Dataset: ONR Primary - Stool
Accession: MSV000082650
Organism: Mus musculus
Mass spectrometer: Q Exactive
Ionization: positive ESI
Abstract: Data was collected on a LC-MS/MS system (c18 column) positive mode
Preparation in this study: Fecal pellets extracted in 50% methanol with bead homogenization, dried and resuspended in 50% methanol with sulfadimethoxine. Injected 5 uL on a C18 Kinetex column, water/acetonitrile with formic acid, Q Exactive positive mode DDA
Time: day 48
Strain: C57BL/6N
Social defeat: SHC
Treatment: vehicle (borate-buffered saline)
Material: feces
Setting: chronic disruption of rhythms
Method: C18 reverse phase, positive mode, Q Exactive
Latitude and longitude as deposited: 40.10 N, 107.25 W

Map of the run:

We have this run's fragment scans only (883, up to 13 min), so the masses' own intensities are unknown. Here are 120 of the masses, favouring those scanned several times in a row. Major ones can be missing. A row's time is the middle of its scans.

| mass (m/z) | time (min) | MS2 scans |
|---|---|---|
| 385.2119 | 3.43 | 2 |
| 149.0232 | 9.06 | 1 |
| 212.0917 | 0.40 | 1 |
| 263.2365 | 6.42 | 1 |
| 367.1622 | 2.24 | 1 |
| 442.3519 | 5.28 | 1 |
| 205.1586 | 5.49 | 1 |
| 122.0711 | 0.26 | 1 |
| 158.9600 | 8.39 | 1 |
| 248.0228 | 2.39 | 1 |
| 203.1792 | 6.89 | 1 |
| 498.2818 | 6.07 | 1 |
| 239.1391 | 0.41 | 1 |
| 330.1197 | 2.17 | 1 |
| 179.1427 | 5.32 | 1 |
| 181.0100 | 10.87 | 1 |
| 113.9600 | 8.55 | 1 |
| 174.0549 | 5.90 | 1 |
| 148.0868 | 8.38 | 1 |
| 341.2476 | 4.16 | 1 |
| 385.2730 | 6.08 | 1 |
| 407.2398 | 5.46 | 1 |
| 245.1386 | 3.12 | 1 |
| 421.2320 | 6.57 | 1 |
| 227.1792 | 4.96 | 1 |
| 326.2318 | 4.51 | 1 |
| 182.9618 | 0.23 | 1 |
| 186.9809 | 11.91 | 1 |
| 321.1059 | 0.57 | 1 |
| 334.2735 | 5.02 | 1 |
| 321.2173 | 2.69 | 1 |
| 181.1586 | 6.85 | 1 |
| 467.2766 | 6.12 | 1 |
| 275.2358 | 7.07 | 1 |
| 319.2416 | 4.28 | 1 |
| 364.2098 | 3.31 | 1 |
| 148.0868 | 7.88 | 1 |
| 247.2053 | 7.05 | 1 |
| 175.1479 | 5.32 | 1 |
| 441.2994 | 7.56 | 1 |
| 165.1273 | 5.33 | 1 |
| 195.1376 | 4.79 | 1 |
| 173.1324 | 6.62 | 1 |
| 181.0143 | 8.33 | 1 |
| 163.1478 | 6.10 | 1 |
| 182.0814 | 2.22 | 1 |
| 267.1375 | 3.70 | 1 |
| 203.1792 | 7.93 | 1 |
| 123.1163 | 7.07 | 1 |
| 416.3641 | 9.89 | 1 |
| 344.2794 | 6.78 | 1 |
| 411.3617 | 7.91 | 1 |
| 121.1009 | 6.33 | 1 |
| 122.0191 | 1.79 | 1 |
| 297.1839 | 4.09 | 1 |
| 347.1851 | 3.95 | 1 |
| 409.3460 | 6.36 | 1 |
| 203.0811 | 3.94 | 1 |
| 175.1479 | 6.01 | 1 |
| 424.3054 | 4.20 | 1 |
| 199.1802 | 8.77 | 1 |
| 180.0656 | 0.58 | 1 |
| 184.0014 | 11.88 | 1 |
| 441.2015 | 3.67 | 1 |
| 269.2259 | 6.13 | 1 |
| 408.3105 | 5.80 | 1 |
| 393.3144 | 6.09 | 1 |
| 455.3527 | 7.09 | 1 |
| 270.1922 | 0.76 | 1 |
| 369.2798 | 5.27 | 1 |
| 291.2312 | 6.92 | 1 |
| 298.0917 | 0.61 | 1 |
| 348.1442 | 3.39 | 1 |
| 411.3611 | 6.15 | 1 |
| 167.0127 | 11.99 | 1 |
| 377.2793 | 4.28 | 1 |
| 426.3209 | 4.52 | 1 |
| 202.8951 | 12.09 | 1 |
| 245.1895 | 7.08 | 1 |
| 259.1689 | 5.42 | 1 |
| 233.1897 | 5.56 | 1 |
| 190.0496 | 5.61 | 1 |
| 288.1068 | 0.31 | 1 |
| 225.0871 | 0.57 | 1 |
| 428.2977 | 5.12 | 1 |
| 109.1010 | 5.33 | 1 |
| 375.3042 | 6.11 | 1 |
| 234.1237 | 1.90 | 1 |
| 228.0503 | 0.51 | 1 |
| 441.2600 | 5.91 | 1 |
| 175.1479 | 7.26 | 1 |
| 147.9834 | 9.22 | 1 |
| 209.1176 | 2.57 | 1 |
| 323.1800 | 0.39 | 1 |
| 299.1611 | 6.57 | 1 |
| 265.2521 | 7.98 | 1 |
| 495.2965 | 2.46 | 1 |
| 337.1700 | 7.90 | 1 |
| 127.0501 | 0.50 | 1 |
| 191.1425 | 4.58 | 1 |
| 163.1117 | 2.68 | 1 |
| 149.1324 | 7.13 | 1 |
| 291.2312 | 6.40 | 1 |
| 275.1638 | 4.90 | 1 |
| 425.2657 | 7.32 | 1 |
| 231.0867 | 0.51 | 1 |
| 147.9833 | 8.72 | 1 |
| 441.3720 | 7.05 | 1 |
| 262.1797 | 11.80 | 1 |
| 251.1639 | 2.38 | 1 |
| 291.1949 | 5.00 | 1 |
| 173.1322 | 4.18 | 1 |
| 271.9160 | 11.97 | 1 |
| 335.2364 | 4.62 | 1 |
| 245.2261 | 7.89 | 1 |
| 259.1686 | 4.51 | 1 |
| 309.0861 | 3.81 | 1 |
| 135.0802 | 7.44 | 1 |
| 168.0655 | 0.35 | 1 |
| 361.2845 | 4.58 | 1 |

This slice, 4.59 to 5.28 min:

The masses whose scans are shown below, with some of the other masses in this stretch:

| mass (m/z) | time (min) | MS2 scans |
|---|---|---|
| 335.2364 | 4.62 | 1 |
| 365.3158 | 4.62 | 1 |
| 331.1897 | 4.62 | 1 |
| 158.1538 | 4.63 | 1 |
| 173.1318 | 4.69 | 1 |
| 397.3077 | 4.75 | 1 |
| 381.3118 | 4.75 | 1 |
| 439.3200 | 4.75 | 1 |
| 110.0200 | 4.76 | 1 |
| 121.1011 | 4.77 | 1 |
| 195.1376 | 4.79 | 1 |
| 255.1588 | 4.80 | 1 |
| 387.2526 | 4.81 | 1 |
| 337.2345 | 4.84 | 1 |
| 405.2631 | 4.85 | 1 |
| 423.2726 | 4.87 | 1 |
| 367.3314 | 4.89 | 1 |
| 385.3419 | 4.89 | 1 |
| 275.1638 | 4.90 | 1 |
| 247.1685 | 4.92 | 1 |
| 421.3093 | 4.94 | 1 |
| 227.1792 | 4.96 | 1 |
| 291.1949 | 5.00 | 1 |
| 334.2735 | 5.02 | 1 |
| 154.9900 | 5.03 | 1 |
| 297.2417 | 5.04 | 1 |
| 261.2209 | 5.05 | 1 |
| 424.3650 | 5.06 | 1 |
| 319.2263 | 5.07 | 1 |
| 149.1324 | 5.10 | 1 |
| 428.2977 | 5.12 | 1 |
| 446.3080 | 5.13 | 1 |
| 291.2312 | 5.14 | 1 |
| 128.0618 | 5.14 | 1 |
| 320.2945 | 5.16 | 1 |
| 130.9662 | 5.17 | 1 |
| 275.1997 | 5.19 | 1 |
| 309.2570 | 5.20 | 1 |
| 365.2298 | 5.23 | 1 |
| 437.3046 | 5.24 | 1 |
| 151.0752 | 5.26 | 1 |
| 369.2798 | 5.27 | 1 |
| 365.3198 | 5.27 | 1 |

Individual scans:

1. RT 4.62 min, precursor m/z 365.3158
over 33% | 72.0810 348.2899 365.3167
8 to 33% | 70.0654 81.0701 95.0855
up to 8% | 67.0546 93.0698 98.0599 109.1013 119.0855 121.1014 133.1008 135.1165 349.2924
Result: A weak lead: FA 18:3;O amide of putrescine, C22H40N2O2, [M+H]+.
Annotated peaks: 365.3167 C22H41N2O2+ precursor; 348.2899 C22H38NO2+ (loss of NH3); 135.1165 C10H15+; 133.1008 C10H13+; 121.1014 C9H13+; 119.0855 C9H11+; 109.1013 C8H13+; 98.0599 C5H8NO+; 95.0855 C7H11+; 93.0698 C7H9+; 81.0701 C6H9+; 72.0810 C4H10N+; 70.0654 C4H8N+; 67.0546 C5H7+

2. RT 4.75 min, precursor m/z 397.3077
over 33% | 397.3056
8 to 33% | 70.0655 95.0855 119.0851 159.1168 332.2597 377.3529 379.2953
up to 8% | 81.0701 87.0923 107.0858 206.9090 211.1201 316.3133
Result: Tentative composition C22H41N2O4+. A better scan would help confirm this.
Annotated peaks: 397.3056 C22H41N2O4+ precursor; 379.2953 C22H39N2O3+ (loss of H2O); 332.2597 C21H34NO2+; 211.1201 C11H17NO3+•; 159.1168 C12H15+; 119.0851 C9H11+; 107.0858 C8H11+; 95.0855 C7H11+; 87.0923 C4H11N2+; 81.0701 C6H9+; 70.0655 C4H8N+

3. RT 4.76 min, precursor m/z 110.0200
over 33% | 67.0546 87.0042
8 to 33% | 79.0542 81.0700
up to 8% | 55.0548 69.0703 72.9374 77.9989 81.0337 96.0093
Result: Reads as inorganic or metal-containing ion. A better scan would help confirm this.

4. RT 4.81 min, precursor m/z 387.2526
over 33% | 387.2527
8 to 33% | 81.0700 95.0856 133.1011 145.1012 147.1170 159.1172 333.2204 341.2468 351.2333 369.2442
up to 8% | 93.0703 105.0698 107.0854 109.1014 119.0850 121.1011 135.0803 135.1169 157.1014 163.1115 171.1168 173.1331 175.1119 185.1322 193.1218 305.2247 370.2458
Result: C24H35O4+; most likely C24H34O4 as [M+H]+. No structure assigned. Class: Steroids and steroid derivatives.
Annotated peaks: 387.2527 C24H35O4+ precursor; 351.2333 C24H31O2+ (loss of 2 H2O); 341.2468 C23H33O2+ (loss of CH2O2); 333.2204 C24H29O+ (loss of 3 H2O); 193.1218 C12H17O2+; 185.1322 C14H17+; 175.1119 C12H15O+; 173.1331 C13H17+; 171.1168 C13H15+; 163.1115 C11H15O+; 159.1172 C12H15+; 157.1014 C12H13+; 147.1170 C11H15+; 145.1012 C11H13+; 135.1169 C10H15+; 135.0803 C9H11O+; 133.1011 C10H13+; 121.1011 C9H13+; 119.0850 C9H11+; 109.1014 C8H13+; 107.0854 C8H11+; 105.0698 C8H9+; 95.0856 C7H11+; 93.0703 C7H9+; 81.0700 C6H9+

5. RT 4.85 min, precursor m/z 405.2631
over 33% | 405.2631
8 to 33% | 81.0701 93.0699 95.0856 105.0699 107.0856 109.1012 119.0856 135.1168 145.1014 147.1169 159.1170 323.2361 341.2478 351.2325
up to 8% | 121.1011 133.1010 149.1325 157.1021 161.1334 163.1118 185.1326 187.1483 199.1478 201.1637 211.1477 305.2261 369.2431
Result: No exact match. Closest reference: 12-Ketolithocholic acid, CC(CCC(=O)O)C1CCC2C3CCC4CC(O)CCC4(C)C3CC(=O)C12C ([M+H]+ 391.2843), shifted by +13.9793 (+O -H2). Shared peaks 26, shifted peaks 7. Formula C24H36O5, [M+H]+. Treat the relationship as a lead only.
Annotated peaks: 405.2631 C24H37O5+ precursor; 369.2431 C24H33O3+ (loss of 2 H2O); 351.2325 C24H31O2+ (loss of 3 H2O); 341.2478 C23H33O2+ (loss of CH2O2 + H2O); 323.2361 C23H31O+; 201.1637 C15H21+; 199.1478 C15H19+; 187.1483 C14H19+; 185.1326 C14H17+; 163.1118 C11H15O+; 161.1334 C12H17+; 159.1170 C12H15+; 157.1021 C12H13+; 149.1325 C11H17+; 147.1169 C11H15+; 145.1014 C11H13+; 135.1168 C10H15+; 133.1010 C10H13+; 121.1011 C9H13+; 119.0856 C9H11+; 109.1012 C8H13+; 107.0856 C8H11+; 105.0699 C8H9+; 95.0856 C7H11+; 93.0699 C7H9+; 81.0701 C6H9+

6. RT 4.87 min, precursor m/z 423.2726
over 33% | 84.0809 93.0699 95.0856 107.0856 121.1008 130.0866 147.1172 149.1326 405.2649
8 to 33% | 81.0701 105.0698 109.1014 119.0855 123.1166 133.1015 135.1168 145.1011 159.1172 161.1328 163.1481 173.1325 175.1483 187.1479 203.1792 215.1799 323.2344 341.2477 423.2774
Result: Fragments with one fitting formula: 173.1325 C13H17+, 163.1481 C12H19+, 161.1328 C12H17+, 159.1172 C12H15+, 149.1326 C11H17+, 147.1172 C11H15+, 145.1011 C11H13+, 135.1168 C10H15+, 133.1015 C10H13+, 130.0866 C6H12NO2+, 123.1166 C9H15+, 121.1008 C9H13+, 119.0855 C9H11+, 109.1014 C8H13+, 107.0856 C8H11+, 105.0698 C8H9+, 95.0856 C7H11+, 93.0699 C7H9+, 84.0809 C5H10N+, 81.0701 C6H9+. Possible markers: 84.0809 (lysine or pipecolate immonium).

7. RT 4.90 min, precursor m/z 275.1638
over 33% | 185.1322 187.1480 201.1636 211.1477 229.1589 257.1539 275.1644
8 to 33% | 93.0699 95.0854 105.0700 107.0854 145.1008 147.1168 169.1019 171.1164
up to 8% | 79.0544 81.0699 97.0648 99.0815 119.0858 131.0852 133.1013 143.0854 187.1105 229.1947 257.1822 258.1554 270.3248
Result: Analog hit: Haageanolide | C=C1C(=O)OC2C=C(C)CCC=C(C)C(O)CC12 | [M+H]+ | delta +26.0157 | +C2H2. 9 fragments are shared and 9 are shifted. Likely C17H22O3, observed as [M+H]+. The scaffold is a hypothesis.
Annotated peaks: 275.1644 C17H23O3+ precursor; 257.1539 C17H21O2+ (loss of H2O); 229.1589 C16H21O+ (loss of CH2O2); 211.1477 C16H19+ (loss of CH2O2 + H2O); 201.1636 C15H21+ (loss of C2H2O3); 187.1480 C14H19+ (loss of C3H4O3); 185.1322 C14H17+ (loss of C3H6O3); 171.1164 C13H15+; 169.1019 C13H13+; 147.1168 C11H15+; 145.1008 C11H13+; 143.0854 C11H11+; 133.1013 C10H13+; 131.0852 C10H11+; 119.0858 C9H11+; 107.0854 C8H11+; 105.0700 C8H9+; 95.0854 C7H11+; 93.0699 C7H9+; 81.0699 C6H9+

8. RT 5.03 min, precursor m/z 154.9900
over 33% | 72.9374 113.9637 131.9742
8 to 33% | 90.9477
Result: Reads as inorganic or metal-containing ion.

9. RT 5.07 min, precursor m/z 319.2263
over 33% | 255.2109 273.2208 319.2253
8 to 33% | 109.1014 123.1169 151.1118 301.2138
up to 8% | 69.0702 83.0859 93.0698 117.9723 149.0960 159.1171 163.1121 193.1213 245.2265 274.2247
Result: C20H31O3+; most likely C20H30O3 as [M+H]+. No structure assigned. Class: Prenol lipids.
Annotated peaks: 319.2253 C20H31O3+ precursor; 273.2208 C19H29O+ (loss of CH2O2); 255.2109 C19H27+ (loss of CH2O2 + H2O); 245.2265 C18H29+ (loss of C2H2O3); 163.1121 C11H15O+; 159.1171 C12H15+; 151.1118 C10H15O+; 149.0960 C10H13O+; 123.1169 C9H15+; 109.1014 C8H13+; 93.0698 C7H9+; 83.0859 C6H11+; 69.0702 C5H9+
Possible structures (probability): Isosteviol, CC12CCC3C(CCC4C(C)(C(=O)O)CCCC34C)(CC1=O)C2 as [M+H]+, p=0.12; Steviol, C=C1CC23CCC4C(C)(C(=O)O)CCCC4(C)C2CCC1(O)C3 as [M+H]+, p=0.09; C=C1CCC2C(C)(C(=O)O)CCCC2(C)C1CCC(=CCO)CO as [M+H-H2O]+, p=0.07; CC(C)C1=CC2(O)CCC3C(C)(C)CCCC34C(=O)OC24CC1 as [M+H]+, p=0.05; not listed, p=0.67

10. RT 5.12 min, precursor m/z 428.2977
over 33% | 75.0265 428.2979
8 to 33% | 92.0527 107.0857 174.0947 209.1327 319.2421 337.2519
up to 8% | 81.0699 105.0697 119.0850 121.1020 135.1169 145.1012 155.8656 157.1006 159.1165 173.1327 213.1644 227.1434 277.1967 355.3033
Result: Tentative composition C27H42NOS+.
Annotated peaks: 428.2979 C27H42NOS+ precursor; 337.2519 C24H33O+ (loss of C3H9NS); 319.2421 C24H31+; 227.1434 C16H19O+; 213.1644 C16H21+; 209.1327 C16H17+; 174.0947 C8H16NOS+; 173.1327 C13H17+; 159.1165 C12H15+; 157.1006 C12H13+; 145.1012 C11H13+; 135.1169 C10H15+; 121.1020 C9H13+; 119.0850 C9H11+; 107.0857 C8H11+; 105.0697 C8H9+; 92.0527 C3H10NS+; 81.0699 C6H9+; 75.0265 C3H7S+
Possible structures for C27H45NO3S [M+H-2H2O]+ (probability): CSCCNC(=O)CCC(C)C1CCC2C3C=CC4CC(O)CCC4(C)C3CC(O)C12C (in silico), p=0.19; not listed, p=0.81

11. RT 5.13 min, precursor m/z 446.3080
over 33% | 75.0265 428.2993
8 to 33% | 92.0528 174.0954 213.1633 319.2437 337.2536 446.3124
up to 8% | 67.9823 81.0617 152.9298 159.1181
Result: Tentative composition C27H44NO2S+.
Annotated peaks: 446.3124 C27H44NO2S+ precursor; 428.2993 C27H42NOS+ (loss of H2O); 337.2536 C24H33O+; 213.1633 C16H21+; 174.0954 C8H16NOS+; 92.0528 C3H10NS+; 75.0265 C3H7S+
Possible structures for C27H45NO3S [M+H-H2O]+ (probability): CSCCNC(=O)CCC(C)C1CCC2C3C(=O)CC4CC(O)CCC4(C)C3CCC12C (in silico), p=0.14; not listed, p=0.86

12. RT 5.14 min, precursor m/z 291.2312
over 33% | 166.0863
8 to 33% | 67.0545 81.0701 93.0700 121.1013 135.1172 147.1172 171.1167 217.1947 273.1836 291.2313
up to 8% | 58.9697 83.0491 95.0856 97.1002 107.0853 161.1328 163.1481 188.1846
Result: The ion is C19H31O2+. A better scan would help confirm this.

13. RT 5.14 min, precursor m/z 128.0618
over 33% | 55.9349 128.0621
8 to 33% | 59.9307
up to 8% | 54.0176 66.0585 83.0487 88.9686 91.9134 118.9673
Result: Reads as inorganic or metal-containing ion.

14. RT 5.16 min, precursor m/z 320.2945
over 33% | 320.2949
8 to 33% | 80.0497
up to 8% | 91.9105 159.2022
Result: C21H38NO+; most likely C21H37NO as [M+H]+. No structure assigned. Class: Pyridines and derivatives.
Annotated peaks: 320.2949 C21H38NO+ precursor; 80.0497 C5H6N+

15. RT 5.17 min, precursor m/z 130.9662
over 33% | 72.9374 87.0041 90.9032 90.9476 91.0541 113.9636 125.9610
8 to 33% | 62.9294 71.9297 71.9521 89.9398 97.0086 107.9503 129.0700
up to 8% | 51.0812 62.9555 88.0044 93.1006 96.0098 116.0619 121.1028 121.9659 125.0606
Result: Reads as inorganic or metal-containing ion.

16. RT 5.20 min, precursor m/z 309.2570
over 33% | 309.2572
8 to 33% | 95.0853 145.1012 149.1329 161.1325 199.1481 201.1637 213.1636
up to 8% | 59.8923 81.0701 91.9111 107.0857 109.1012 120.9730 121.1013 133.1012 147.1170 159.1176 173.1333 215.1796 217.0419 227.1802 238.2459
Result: The ion is C23H33+. A better scan would help confirm this.
Annotated peaks: 309.2572 C23H33+ precursor; 227.1802 C17H23+ (loss of C6H10); 215.1796 C16H23+ (loss of C7H10); 213.1636 C16H21+ (loss of C7H12); 201.1637 C15H21+; 199.1481 C15H19+; 173.1333 C13H17+; 161.1325 C12H17+; 159.1176 C12H15+; 149.1329 C11H17+; 147.1170 C11H15+; 145.1012 C11H13+; 133.1012 C10H13+; 121.1013 C9H13+; 109.1012 C8H13+; 107.0857 C8H11+; 95.0853 C7H11+; 81.0701 C6H9+

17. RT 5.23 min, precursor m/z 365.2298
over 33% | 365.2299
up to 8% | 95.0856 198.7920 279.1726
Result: Tentative composition C19H34NaO5+. Another ion of the same compound would help confirm this.
Annotated peaks: 365.2299 C19H34NaO5+ precursor; 95.0856 C7H11+

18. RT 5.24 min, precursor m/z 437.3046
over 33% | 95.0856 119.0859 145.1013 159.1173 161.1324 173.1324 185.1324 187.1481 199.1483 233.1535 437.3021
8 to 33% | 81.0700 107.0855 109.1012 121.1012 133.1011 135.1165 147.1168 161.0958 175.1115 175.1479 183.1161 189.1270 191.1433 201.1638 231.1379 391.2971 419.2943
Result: Neutral losses: H2O to 419.2943. Fragments with one fitting formula: 173.1324 C13H17+, 161.1324 C12H17+, 159.1173 C12H15+, 147.1168 C11H15+, 145.1013 C11H13+, 135.1165 C10H15+, 133.1011 C10H13+, 121.1012 C9H13+, 119.0859 C9H11+, 109.1012 C8H13+, 107.0855 C8H11+, 95.0856 C7H11+, 81.0700 C6H9+.

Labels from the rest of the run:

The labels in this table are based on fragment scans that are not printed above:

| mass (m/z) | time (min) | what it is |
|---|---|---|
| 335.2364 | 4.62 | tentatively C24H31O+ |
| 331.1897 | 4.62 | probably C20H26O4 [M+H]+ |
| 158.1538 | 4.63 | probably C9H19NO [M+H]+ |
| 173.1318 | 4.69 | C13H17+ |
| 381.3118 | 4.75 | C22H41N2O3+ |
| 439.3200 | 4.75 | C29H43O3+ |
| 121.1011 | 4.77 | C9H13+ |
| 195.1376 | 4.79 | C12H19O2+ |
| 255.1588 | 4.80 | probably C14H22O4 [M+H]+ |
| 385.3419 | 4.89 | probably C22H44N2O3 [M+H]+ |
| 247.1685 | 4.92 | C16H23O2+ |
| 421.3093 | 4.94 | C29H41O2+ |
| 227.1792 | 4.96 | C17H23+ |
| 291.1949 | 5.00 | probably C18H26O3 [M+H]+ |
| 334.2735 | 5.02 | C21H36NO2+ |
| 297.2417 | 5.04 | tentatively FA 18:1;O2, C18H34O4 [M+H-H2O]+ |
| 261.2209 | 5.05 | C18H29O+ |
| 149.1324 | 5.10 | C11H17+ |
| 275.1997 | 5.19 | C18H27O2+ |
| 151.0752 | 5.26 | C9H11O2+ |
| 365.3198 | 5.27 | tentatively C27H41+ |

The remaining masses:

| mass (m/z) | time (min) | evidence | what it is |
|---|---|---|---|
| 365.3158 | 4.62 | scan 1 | tentatively FA 18:3;O amide of putrescine, C22H40N2O2 [M+H]+ |
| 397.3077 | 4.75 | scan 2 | tentatively C22H41N2O4+ |
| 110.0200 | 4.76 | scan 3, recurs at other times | probably an inorganic or metal-containing ion (perhaps background, or a peak's tail) |
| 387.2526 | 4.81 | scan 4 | probably C24H34O4 [M+H]+ |
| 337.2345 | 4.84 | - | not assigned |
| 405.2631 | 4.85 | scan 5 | probably C24H36O5 [M+H]+ |
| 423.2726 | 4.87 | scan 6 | not assigned |
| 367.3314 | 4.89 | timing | probably [M+H-H2O]+ of the molecule that gives 385.3419 (C22H44N2O3) |
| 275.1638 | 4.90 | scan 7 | probably C17H22O3 [M+H]+ |
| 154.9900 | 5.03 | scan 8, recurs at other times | probably an inorganic or metal-containing ion (perhaps background, or a peak's tail) |
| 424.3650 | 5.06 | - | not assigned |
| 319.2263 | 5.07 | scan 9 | probably C20H30O3 [M+H]+ |
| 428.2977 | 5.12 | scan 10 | tentatively C27H42NOS+ |
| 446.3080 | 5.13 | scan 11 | tentatively C27H44NO2S+ |
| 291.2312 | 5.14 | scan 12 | probably C19H31O2+ |
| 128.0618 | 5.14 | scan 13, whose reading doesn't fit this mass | not assigned |
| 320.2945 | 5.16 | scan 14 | probably C21H37NO [M+H]+ |
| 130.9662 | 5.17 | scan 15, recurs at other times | probably an inorganic or metal-containing ion (perhaps background, or a peak's tail) |
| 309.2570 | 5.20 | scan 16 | probably C23H33+ |
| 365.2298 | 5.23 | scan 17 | tentatively C19H34NaO5+ |
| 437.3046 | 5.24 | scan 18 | not assigned |
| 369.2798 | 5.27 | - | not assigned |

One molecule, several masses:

- At 4.89 min, 2 masses probably come from one molecule, C22H44N2O3: 385.3419 [M+H]+ and 367.3314 [M+H-H2O]+.